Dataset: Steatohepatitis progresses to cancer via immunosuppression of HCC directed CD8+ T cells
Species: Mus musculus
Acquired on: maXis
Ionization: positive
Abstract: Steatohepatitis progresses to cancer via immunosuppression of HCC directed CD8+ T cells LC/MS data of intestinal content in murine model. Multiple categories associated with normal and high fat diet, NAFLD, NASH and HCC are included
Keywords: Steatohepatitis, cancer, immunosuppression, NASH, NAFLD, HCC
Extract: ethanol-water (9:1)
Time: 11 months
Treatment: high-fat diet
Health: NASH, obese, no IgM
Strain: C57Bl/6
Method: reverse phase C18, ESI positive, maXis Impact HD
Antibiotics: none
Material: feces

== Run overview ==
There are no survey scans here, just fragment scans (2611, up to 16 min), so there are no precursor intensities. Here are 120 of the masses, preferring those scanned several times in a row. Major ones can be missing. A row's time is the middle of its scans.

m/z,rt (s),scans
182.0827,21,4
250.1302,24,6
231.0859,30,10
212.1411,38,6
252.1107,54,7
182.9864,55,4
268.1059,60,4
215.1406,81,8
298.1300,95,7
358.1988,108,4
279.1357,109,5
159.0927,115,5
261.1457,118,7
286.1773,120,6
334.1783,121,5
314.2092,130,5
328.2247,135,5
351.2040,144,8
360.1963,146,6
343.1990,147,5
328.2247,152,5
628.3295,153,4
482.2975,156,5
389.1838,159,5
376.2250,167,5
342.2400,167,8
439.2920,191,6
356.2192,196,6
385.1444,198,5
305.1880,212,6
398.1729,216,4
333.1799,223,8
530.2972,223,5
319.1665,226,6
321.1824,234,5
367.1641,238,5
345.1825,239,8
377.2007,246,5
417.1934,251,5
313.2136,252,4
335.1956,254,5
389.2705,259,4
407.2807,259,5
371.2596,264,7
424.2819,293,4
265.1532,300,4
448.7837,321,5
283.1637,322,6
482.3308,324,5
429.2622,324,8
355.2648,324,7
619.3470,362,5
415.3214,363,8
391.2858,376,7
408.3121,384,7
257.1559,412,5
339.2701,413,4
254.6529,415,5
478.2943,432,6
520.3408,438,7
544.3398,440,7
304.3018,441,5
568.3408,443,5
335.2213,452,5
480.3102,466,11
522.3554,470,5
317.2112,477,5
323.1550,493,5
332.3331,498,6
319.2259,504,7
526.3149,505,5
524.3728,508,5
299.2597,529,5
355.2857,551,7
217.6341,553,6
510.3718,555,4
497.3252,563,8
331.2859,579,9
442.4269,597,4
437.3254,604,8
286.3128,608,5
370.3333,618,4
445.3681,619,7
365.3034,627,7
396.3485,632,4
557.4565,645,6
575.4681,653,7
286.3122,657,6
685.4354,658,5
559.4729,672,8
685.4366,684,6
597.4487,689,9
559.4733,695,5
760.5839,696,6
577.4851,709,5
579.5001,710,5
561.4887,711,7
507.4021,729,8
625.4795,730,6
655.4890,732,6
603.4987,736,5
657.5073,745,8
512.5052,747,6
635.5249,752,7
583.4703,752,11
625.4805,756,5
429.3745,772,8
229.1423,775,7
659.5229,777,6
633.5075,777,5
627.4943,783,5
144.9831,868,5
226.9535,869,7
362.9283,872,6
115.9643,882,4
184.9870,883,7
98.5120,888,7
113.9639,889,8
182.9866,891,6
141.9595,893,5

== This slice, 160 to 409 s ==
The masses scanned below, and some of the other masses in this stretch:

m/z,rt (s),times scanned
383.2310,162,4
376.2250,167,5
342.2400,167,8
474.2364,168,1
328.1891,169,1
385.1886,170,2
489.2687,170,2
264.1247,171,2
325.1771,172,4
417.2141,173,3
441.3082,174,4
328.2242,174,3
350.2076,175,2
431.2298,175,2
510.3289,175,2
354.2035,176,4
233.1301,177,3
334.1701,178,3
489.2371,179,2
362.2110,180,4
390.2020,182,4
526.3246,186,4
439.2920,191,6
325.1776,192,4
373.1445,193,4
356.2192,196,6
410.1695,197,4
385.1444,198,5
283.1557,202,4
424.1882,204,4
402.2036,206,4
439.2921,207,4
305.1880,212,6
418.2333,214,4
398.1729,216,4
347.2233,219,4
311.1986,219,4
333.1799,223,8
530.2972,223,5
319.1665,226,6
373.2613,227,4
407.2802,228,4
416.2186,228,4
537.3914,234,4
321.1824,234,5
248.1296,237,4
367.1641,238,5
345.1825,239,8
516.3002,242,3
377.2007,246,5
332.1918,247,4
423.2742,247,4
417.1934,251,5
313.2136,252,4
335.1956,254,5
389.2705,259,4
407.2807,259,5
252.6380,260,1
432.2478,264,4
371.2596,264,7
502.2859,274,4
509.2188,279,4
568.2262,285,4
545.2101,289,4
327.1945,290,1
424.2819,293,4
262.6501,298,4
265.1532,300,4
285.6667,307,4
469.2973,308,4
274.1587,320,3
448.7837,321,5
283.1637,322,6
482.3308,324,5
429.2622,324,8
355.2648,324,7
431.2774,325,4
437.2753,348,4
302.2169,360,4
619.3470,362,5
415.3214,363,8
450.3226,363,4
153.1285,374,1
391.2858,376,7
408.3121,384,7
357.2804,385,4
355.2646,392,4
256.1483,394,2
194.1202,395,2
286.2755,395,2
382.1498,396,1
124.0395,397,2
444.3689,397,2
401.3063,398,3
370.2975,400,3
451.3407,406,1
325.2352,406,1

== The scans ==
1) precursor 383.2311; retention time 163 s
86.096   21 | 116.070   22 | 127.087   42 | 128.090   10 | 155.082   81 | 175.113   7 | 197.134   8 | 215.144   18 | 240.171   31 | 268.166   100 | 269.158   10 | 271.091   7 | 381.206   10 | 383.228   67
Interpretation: Likely formula C18H30N4O5 ([M+H]+, ion C18H31N4O5+). (p = 0.92).
Peak assignments: 86.096 C5H12N+; 116.070 C5H10NO2+; 127.087 C6H11N2O+; 155.082 C7H11N2O2+; 175.113 C12H15O+; 197.134 C15H17+; 215.144 C15H19O+; 240.171 C12H22N3O2+; 268.166 C13H22N3O3+; 383.228 precursor
Candidates for C18H30N4O5 [M+H]+, with the chance of each: CCC(C)C(NC(=O)C1CCCN1C(=O)CN)C(=O)N1CCCC1C(=O)O: 21%; CC(C)CC(NC(=O)C1CCCN1C(=O)CN)C(=O)N1CCCC1C(=O)O (in silico): 8%; none of these: 71%

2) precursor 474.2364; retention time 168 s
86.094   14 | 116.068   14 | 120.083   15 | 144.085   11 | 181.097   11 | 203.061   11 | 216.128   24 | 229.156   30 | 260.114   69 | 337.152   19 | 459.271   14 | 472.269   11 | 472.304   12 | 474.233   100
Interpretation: No annotation.

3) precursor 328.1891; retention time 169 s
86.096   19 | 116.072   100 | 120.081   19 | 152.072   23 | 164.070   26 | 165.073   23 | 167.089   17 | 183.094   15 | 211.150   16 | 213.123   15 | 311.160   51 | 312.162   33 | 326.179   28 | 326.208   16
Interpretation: Fragments with one fitting formula: 116.072 C5H10NO2+, 86.096 C5H12N+.

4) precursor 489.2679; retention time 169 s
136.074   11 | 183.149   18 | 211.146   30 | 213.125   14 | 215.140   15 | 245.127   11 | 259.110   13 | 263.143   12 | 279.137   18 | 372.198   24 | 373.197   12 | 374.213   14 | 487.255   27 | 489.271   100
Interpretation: Best ion formula, uncertain: C25H37N4O6+. The call may need more than this one scan. (p = 0.62).
Peak assignments: 183.149 C10H19N2O+; 211.146 C11H19N2O2+; 213.125 C10H17N2O3+; 215.140 C10H19N2O3+; 373.197 C24H25N2O2+; 489.271 precursor

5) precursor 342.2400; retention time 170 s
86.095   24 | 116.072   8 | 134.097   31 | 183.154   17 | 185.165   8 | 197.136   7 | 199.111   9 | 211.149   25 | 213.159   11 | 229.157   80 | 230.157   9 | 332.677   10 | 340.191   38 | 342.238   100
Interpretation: Likely formula C17H31N3O4 ([M+H]+, ion C17H32N3O4+). (p = 0.94).
Peak assignments: 86.095 C5H12N+; 116.072 C5H10NO2+; 134.097 C9H12N+; 185.165 C10H21N2O+; 211.149 C16H19+; 213.159 C11H21N2O2+; 229.157 C11H21N2O3+; 230.157 C15H20NO+; 342.238 precursor

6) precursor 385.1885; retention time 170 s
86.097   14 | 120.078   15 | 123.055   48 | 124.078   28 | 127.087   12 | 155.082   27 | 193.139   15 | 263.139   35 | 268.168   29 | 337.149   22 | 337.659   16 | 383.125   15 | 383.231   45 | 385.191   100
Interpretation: Fragments with one fitting formula: 86.097 C5H12N+.

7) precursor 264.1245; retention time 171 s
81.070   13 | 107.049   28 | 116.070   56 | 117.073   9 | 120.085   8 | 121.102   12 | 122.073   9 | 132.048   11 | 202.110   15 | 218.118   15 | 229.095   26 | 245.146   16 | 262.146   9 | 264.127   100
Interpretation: Likely formula C14H17NO4 ([M+H]+, ion C14H18NO4+).

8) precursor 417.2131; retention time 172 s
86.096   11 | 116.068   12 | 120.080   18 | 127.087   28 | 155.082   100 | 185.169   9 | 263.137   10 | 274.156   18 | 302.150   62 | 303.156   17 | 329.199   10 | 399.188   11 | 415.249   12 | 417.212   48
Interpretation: Best ion formula, uncertain: C21H29N4O5+. (p = 0.58).
Peak assignments: 86.096 C5H12N+; 120.080 C8H10N+; 127.087 C6H11N2O+; 155.082 C7H11N2O2+; 263.137 C9H19N4O5+; 274.156 C15H20N3O2+; 302.150 C16H20N3O3+; 329.199 C18H25N4O2+ loss of C3H4O3; 417.212 precursor
Candidates for C21H28N4O5 [M+H]+, with the chance of each: NCC(=O)N1CCCC1C(=O)NC(Cc1ccccc1)C(=O)N1CCCC1C(=O)O (in silico): 8%; NC(Cc1ccccc1)C(=O)N1CCCC1C(=O)NCC(=O)N1CCCC1C(=O)O: 3%; CC=C(NC(=O)C(C)N)C(=O)NC(Cc1ccccc1)C(=O)N1CCCC1C(=O)O (in silico): 3%; none of these: 86%

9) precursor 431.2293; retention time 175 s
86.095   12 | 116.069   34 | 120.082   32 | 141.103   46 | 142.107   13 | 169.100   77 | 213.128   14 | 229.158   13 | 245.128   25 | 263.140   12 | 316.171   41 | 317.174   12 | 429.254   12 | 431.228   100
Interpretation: Likely formula C22H30N4O5 ([M+H]+, ion C22H31N4O5+). A better scan would help confirm this. (p = 0.81).
Peak assignments: 86.095 C5H12N+; 120.082 C8H10N+; 141.103 C7H13N2O+; 169.100 C8H13N2O2+; 213.128 C15H17O+; 263.140 C14H19N2O3+; 431.228 precursor
Candidates for C22H30N4O5 [M+H]+, with the chance of each: CC(N)C(=O)N1CCCC1C(=O)NC(Cc1ccccc1)C(=O)N1CCCC1C(=O)O (in silico): 7%; CC(NC(=O)C1CCCN1)C(=O)NC(Cc1ccccc1)C(=O)N1CCCC1C(=O)O (in silico): 3%; none of these: 90%

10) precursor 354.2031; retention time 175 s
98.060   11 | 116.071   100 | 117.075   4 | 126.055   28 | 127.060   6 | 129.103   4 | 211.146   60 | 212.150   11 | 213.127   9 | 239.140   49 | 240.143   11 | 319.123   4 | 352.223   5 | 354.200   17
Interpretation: Likely formula C17H27N3O5 ([M+H]+, ion C17H28N3O5+). (p = 0.96).
Peak assignments: 98.060 C5H8NO+; 116.071 C5H10NO2+; 126.055 C6H8NO2+; 211.146 C11H19N2O2+; 239.140 C12H19N2O3+; 354.200 precursor
Candidates for C17H27N3O5 [M+H]+, with the chance of each: CCC(C)C(NC(=O)C1CCCN1C=O)C(=O)N1CCCC1C(=O)O (in silico): 12%; CC(C)CC(NC(=O)C1CCCN1C=O)C(=O)N1CCCC1C(=O)O (in silico): 6%; none of these: 82%

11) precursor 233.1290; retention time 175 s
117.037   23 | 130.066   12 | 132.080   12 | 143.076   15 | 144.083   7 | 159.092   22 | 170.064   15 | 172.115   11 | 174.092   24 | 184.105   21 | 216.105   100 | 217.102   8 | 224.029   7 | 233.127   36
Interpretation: [M+H]+ of C13H16N2O2; best candidate, uncertain: Tryptophan ethyl ester, CCOC(=O)C(N)Cc1c[nH]c2ccccc12. A better scan would help confirm this. (p = 0.61).
Peak assignments: 130.066 C9H8N+; 132.080 C9H10N+; 159.092 C10H11N2+ loss of C3H6O2; 174.092 C11H12NO+ loss of C2H5NO; 216.105 C13H14NO2+ loss of NH3; 233.127 precursor
Candidates for C13H16N2O2 [M+H]+, with the chance of each: Tryptophan ethyl ester, CCOC(=O)C(N)Cc1c[nH]c2ccccc12: 61%; none of these: 39%

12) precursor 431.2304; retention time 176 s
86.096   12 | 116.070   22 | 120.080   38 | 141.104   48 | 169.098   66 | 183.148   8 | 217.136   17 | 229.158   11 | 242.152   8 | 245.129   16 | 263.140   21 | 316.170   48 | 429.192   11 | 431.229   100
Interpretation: Likely formula C22H30N4O5 ([M+H]+, ion C22H31N4O5+). (p = 0.93). Class: Polypeptides.
Peak assignments: 86.096 C5H12N+; 116.070 C5H10NO2+; 120.080 C8H10N+; 141.104 C7H13N2O+; 169.098 C8H13N2O2+; 183.148 C10H19N2O+; 217.136 C13H17N2O+; 229.158 C16H21O+; 245.129 C14H17N2O2+; 263.140 C14H19N2O3+; 431.229 precursor
Candidates for C22H30N4O5 [M+H]+, with the chance of each: CC(N)C(=O)N1CCCC1C(=O)NC(Cc1ccccc1)C(=O)N1CCCC1C(=O)O (in silico): 22%; none of these: 78%

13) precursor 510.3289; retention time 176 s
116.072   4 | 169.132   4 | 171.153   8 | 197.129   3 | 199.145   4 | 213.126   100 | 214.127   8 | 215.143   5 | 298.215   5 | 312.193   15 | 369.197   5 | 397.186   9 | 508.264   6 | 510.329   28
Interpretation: Likely CC(C)C(N)C(=O)NC(C(=O)NC(C(=O)N1CCCC1C(=O)N1CCCC1C(=O)O)C(C)C)C(C)C or a close isomer (C25H43N5O6, [M+H]+). (p = 0.74).
Peak assignments: 199.145 C10H19N2O2+; 213.126 C10H17N2O3+; 215.143 C15H19O+; 312.193 C15H26N3O4+; 510.329 precursor

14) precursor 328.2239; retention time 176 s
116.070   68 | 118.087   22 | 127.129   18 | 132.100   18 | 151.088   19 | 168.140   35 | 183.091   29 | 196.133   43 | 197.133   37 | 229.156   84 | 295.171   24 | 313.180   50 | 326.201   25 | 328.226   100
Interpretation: Best ion formula, uncertain: C16H30N3O4+. A better scan would help confirm this. (p = 0.77).
Peak assignments: 116.070 C5H10NO2+; 118.087 C5H12NO2+; 151.088 C8H11N2O+; 168.140 C10H18NO+; 196.133 C11H18NO2+; 197.133 C15H17+; 229.156 C11H21N2O3+ loss of C5H9NO; 328.226 precursor
Candidates for C16H29N3O4 [M+H]+, with the chance of each: CCC(C)C(NC(=O)C1CCCN1C(=O)C(N)C(C)C)C(=O)O: 22%; Diprotin B, CC(C)CC(NC(=O)C1CCCN1C(=O)C(N)C(C)C)C(=O)O: 11%; Val-Ile-Pro, CCC(C)C(NC(=O)C(N)C(C)C)C(=O)N1CCCC1C(=O)O: 5%; Val-Leu-Pro, CC(C)CC(NC(=O)C(N)C(C)C)C(=O)N1CCCC1C(=O)O: 4%; none of these: 58%

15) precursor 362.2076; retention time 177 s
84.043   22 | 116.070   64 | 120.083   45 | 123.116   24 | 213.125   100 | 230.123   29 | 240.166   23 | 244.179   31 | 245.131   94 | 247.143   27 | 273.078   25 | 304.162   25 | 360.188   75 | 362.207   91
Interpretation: Likely formula C19H27N3O4 ([M+H]+, ion C19H28N3O4+). A better scan would help confirm this. (p = 0.87).
Peak assignments: 84.043 C4H6NO+; 116.070 C5H10NO2+; 123.116 C9H15+; 213.125 C10H17N2O3+; 245.131 C14H17N2O2+; 247.143 C14H19N2O2+; 362.207 precursor

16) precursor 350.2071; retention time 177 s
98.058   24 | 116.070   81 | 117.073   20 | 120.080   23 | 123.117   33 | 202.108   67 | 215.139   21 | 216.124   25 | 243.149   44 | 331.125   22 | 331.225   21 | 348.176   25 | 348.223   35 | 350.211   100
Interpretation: Likely formula C18H27N3O4 ([M+H]+, ion C18H28N3O4+). A better scan would help confirm this. (p = 0.72).
Peak assignments: 116.070 C5H10NO2+; 120.080 C8H10N+; 123.117 C9H15+; 202.108 C9H16NO4+; 215.139 C10H19N2O3+; 216.124 C10H18NO4+; 243.149 C15H19N2O+; 350.211 precursor
Candidates for C18H27N3O4 [M+H]+, with the chance of each: Ala-Leu-Phe, CC(C)CC(NC(=O)C(C)N)C(=O)NC(Cc1ccccc1)C(=O)O: 16%; Leu-Ala-Phe, CC(C)CC(N)C(=O)NC(C)C(=O)NC(Cc1ccccc1)C(=O)O: 13%; Ala-Ile-Phe, CCC(C)C(NC(=O)C(C)N)C(=O)NC(Cc1ccccc1)C(=O)O: 4%; none of these: 67%

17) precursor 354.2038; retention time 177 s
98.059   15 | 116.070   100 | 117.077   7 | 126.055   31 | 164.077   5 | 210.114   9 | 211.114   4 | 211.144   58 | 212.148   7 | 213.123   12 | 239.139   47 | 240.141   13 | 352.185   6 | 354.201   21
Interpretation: Likely formula C17H27N3O5 ([M+H]+, ion C17H28N3O5+). (p = 0.95). Class: Carboxylic acids and derivatives.
Peak assignments: 98.059 C5H8NO+; 116.070 C5H10NO2+; 126.055 C6H8NO2+; 210.114 C11H16NO3+; 211.114 C15H15O+; 211.144 C11H19N2O2+; 213.123 C10H17N2O3+; 239.139 C12H19N2O3+; 354.201 precursor
Candidates for C17H27N3O5 [M+H]+, with the chance of each: CCC(C)C(NC(=O)C1CCCN1C=O)C(=O)N1CCCC1C(=O)O (in silico): 12%; CC(C)CC(NC(=O)C1CCCN1C=O)C(=O)N1CCCC1C(=O)O (in silico): 6%; none of these: 82%

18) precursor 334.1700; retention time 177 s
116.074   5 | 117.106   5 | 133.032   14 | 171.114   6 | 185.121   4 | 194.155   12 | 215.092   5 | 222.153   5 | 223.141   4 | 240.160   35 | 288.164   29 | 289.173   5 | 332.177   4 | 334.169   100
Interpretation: Likely formula C15H27NO5S ([M+H]+, ion C15H28NO5S+). A better scan would help confirm this. (p = 0.86).
Peak assignments: 133.032 C5H9O2S+; 194.155 C12H20NO+; 222.153 C10H24NO2S+; 240.160 C13H22NO3+ loss of C2H6O2S; 288.164 C14H26NO3S+ loss of CH2O2; 334.169 precursor
Candidates for C15H27NO5S [M+H]+, with the chance of each: CSCCC(NC(=O)CCCCCCCCC(=O)O)C(=O)O (in silico): 13%; none of these: 87%

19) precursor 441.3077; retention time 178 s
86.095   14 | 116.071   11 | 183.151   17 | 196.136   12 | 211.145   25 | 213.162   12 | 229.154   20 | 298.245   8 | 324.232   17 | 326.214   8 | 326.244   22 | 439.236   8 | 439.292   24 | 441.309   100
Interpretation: Likely formula C22H40N4O5 ([M+H]+, ion C22H41N4O5+). A better scan would help confirm this. (p = 0.87).
Peak assignments: 86.095 C5H12N+; 116.071 C5H10NO2+; 183.151 C10H19N2O+; 211.145 C11H19N2O2+; 213.162 C11H21N2O2+; 229.154 C11H21N2O3+; 326.214 C21H28NO2+; 326.244 C17H32N3O3+; 441.309 precursor

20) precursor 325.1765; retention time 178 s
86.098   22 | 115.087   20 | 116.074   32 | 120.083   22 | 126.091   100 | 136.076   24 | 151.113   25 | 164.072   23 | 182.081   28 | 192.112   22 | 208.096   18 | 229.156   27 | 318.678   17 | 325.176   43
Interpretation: Best ion formula, uncertain: C16H25N2O5+. The call may need more than this one scan. (p = 0.71).
Peak assignments: 86.098 C5H12N+; 115.087 C5H11N2O+; 126.091 C7H12NO+; 136.076 C8H10NO+; 151.113 C10H15O+; 164.072 C9H10NO2+; 182.081 C9H12NO3+; 208.096 C11H14NO3+; 229.156 C11H21N2O3+ loss of C5H4O2; 325.176 precursor

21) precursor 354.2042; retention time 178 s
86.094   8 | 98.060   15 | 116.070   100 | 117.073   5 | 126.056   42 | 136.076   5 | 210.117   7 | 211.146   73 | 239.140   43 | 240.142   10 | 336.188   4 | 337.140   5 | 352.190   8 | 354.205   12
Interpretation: Likely formula C17H27N3O5 ([M+H]+, ion C17H28N3O5+). (p = 0.95).
Peak assignments: 98.060 C5H8NO+; 116.070 C5H10NO2+; 126.056 C6H8NO2+; 136.076 C8H10NO+; 211.146 C11H19N2O2+; 239.140 C12H19N2O3+; 354.205 precursor
Candidates for C17H27N3O5 [M+H]+, with the chance of each: CCC(C)C(NC(=O)C1CCCN1C=O)C(=O)N1CCCC1C(=O)O (in silico): 12%; CC(C)CC(NC(=O)C1CCCN1C=O)C(=O)N1CCCC1C(=O)O (in silico): 6%; none of these: 82%

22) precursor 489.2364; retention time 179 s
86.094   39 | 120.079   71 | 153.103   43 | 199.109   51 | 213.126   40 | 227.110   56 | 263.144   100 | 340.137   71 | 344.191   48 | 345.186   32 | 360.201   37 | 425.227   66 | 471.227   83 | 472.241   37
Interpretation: Precursor loses H2O to 471.227.

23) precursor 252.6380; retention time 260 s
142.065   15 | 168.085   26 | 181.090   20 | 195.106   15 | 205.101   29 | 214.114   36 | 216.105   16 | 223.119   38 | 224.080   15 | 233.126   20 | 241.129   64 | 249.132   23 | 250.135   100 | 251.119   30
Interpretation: Unknown.

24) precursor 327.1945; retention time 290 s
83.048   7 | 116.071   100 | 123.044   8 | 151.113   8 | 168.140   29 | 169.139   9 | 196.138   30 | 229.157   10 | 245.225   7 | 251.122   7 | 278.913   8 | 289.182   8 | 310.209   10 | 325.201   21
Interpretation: Likely formula C16H26N2O5 ([M+H]+, ion C16H27N2O5+). A better scan would help confirm this. (p = 0.70).
Peak assignments: 83.048 C5H7O+; 116.071 C5H10NO2+; 123.044 C7H7O2+; 151.113 C10H15O+; 168.140 C10H18NO+; 229.157 C11H21N2O3+ loss of C5H6O2

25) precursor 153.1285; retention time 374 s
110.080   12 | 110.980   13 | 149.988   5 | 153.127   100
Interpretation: Best ion formula, uncertain: C10H17O+.

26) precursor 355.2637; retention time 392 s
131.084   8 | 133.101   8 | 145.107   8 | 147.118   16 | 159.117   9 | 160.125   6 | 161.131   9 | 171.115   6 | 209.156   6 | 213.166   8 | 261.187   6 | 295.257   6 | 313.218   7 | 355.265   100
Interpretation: Best ion formula, uncertain: C24H35O2+. (p = 0.82).
Peak assignments: 131.084 C10H11+; 133.101 C10H13+; 147.118 C11H15+; 159.117 C12H15+; 209.156 C13H21O2+; 213.166 C16H21+; 261.187 C17H25O2+ loss of C7H10; 313.218 C21H29O2+ loss of C3H6; 355.265 precursor

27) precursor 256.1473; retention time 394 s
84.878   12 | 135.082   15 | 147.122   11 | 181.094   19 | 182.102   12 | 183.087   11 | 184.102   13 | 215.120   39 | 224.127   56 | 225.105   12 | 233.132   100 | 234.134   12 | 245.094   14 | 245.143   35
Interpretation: Precursor loses CH5N to 225.105.

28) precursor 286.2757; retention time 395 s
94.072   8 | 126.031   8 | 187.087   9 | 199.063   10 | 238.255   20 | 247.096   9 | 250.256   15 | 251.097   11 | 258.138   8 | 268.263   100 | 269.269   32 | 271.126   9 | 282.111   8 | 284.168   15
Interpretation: Likely formula C17H35NO2 ([M+H]+, ion C17H36NO2+). (p = 0.78).
Peak assignments: 238.255 C16H32N+ loss of CH4O2; 250.256 C17H32N+ loss of 2 H2O; 268.263 C17H34NO+ loss of H2O

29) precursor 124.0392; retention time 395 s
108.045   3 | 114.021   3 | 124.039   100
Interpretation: Composition C6H6NO2+; not identified further. A better scan would help confirm this.

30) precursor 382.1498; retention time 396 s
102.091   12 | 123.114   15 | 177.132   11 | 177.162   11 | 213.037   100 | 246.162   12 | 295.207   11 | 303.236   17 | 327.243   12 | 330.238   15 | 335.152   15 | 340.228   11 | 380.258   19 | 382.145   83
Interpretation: No confident match or formula.

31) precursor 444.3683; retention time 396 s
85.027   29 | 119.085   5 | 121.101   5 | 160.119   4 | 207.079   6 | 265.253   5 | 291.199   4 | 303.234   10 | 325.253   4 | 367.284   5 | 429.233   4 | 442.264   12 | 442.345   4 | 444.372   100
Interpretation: Composition C25H50NO5+; not identified further. A better scan would help confirm this.

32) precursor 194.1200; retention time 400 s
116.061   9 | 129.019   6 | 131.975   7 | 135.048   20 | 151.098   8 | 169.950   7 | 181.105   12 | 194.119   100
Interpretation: Composition C11H16NO2+; not identified further. A better scan would help confirm this.

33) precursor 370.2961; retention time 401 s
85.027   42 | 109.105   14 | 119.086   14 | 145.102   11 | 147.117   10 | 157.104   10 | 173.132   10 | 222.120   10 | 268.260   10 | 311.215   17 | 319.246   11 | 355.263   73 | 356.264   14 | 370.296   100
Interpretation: Composition C21H40NO4+; not identified further. A better scan would help confirm this.

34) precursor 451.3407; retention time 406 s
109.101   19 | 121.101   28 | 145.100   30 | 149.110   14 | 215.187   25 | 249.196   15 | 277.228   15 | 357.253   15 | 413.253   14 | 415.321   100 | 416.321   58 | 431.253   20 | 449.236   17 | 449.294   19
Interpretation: Best ion formula, uncertain: C27H47O5+. A better scan would help confirm this. Much of the strong signal is not assigned to this ion.

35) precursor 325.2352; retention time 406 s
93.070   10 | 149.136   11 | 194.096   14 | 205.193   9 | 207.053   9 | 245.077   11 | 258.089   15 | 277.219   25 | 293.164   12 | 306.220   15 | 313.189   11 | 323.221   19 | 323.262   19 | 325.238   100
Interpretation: Best ion formula, uncertain: C17H34NaO4+. This ion alone may not settle the call.

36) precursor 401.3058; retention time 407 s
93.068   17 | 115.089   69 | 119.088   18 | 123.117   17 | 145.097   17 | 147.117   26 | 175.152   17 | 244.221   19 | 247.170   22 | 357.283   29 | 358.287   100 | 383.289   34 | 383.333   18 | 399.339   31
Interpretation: Best ion formula, uncertain: C26H41O3+.

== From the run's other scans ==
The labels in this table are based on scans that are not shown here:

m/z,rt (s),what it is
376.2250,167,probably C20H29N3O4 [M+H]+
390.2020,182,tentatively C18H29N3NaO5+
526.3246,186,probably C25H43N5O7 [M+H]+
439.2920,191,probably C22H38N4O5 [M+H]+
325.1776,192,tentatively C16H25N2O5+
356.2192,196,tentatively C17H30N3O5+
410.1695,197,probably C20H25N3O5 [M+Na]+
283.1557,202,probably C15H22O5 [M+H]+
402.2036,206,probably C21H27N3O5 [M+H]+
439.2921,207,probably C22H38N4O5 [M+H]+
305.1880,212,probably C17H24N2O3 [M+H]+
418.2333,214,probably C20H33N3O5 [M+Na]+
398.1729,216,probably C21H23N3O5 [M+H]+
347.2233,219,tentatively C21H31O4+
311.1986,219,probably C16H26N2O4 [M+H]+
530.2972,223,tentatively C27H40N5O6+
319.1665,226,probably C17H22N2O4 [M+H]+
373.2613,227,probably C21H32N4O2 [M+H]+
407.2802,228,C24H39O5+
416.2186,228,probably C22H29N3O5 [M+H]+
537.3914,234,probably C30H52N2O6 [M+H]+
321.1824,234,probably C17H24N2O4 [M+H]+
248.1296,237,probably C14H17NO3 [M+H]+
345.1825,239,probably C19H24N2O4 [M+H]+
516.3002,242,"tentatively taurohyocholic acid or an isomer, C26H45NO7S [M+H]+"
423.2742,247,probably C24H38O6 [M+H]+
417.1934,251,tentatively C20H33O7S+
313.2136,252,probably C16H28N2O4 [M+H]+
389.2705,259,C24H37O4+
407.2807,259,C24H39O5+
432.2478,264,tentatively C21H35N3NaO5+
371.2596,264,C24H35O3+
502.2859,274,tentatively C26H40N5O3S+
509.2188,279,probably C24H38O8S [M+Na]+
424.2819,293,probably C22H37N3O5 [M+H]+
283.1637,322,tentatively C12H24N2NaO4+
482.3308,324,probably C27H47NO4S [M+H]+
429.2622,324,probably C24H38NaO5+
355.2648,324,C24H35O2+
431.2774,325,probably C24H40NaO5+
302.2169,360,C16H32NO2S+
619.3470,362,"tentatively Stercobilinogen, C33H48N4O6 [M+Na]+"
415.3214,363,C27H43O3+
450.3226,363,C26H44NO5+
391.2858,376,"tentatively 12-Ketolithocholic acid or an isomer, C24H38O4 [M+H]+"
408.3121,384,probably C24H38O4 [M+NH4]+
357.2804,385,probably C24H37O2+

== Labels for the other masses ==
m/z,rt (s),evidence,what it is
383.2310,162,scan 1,probably C18H30N4O5 [M+H]+
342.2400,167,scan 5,probably C17H31N3O4 [M+H]+
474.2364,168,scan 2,not assigned
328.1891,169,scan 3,not assigned
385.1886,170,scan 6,not assigned
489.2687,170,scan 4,tentatively C25H37N4O6+
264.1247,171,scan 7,probably C14H17NO4 [M+H]+
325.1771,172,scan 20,tentatively C16H25N2O5+
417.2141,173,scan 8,tentatively C21H29N4O5+
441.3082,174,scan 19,probably C22H40N4O5 [M+H]+
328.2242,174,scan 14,tentatively C16H30N3O4+
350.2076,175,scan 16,probably C18H27N3O4 [M+H]+
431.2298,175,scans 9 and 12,probably C22H30N4O5 [M+H]+
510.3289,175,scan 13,"likely CC(C)C(N)C(=O)NC(C(=O)NC(C(=O)N1CCCC1C(=O)N1CCCC1C(=O)O)C(C)C)C(C)C or an isomer, C25H43N5O6 [M+H]+"
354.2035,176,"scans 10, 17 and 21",probably C17H27N3O5 [M+H]+
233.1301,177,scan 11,"tentatively Tryptophan ethyl ester, C13H16N2O2 [M+H]+"
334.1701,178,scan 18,probably C15H27NO5S [M+H]+
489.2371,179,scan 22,not assigned
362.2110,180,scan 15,probably C19H27N3O4 [M+H]+
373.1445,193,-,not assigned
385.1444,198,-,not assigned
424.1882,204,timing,probably [M+Na]+ of the molecule that gives 402.2036 (C21H27N3O5)
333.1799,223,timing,probably [M+Na]+ of the molecule that gives 311.1986 (C16H26N2O4)
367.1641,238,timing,probably [M+Na]+ of the molecule that gives 345.1825 (C19H24N2O4)
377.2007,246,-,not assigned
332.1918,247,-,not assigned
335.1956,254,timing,probably [M+Na]+ of the molecule that gives 313.2136 (C16H28N2O4)
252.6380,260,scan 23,not assigned
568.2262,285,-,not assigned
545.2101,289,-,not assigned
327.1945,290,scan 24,probably C16H26N2O5 [M+H]+
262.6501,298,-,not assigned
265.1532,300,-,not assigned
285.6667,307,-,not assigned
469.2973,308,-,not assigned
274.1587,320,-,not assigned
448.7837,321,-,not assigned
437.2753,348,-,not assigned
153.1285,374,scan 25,tentatively C10H17O+
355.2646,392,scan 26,tentatively C24H35O2+
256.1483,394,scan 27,not assigned
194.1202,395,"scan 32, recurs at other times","probably C11H16NO2+ (perhaps background, or a peak's tail)"
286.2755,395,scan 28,probably C17H35NO2 [M+H]+
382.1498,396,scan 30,not assigned
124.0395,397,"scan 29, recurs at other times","probably C6H6NO2+ (perhaps background, or a peak's tail)"
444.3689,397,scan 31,probably C25H50NO5+
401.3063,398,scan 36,tentatively C26H41O3+
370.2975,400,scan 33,probably C21H40NO4+
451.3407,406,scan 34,tentatively C27H47O5+ (the spectrum may be mixed)
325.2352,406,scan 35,tentatively C17H34NaO4+

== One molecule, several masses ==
- At 206 s, 2 masses probably come from one molecule, C21H27N3O5: 402.2036 [M+H]+ and 424.1882 [M+Na]+.
- At 219 s, 2 masses probably come from one molecule, C16H26N2O4: 311.1986 [M+H]+ and 333.1799 [M+Na]+.
- At 239 s, 2 masses probably come from one molecule, C19H24N2O4: 345.1825 [M+H]+ and 367.1641 [M+Na]+.
- At 252 s, 2 masses probably come from one molecule, C16H28N2O4: 313.2136 [M+H]+ and 335.1956 [M+Na]+.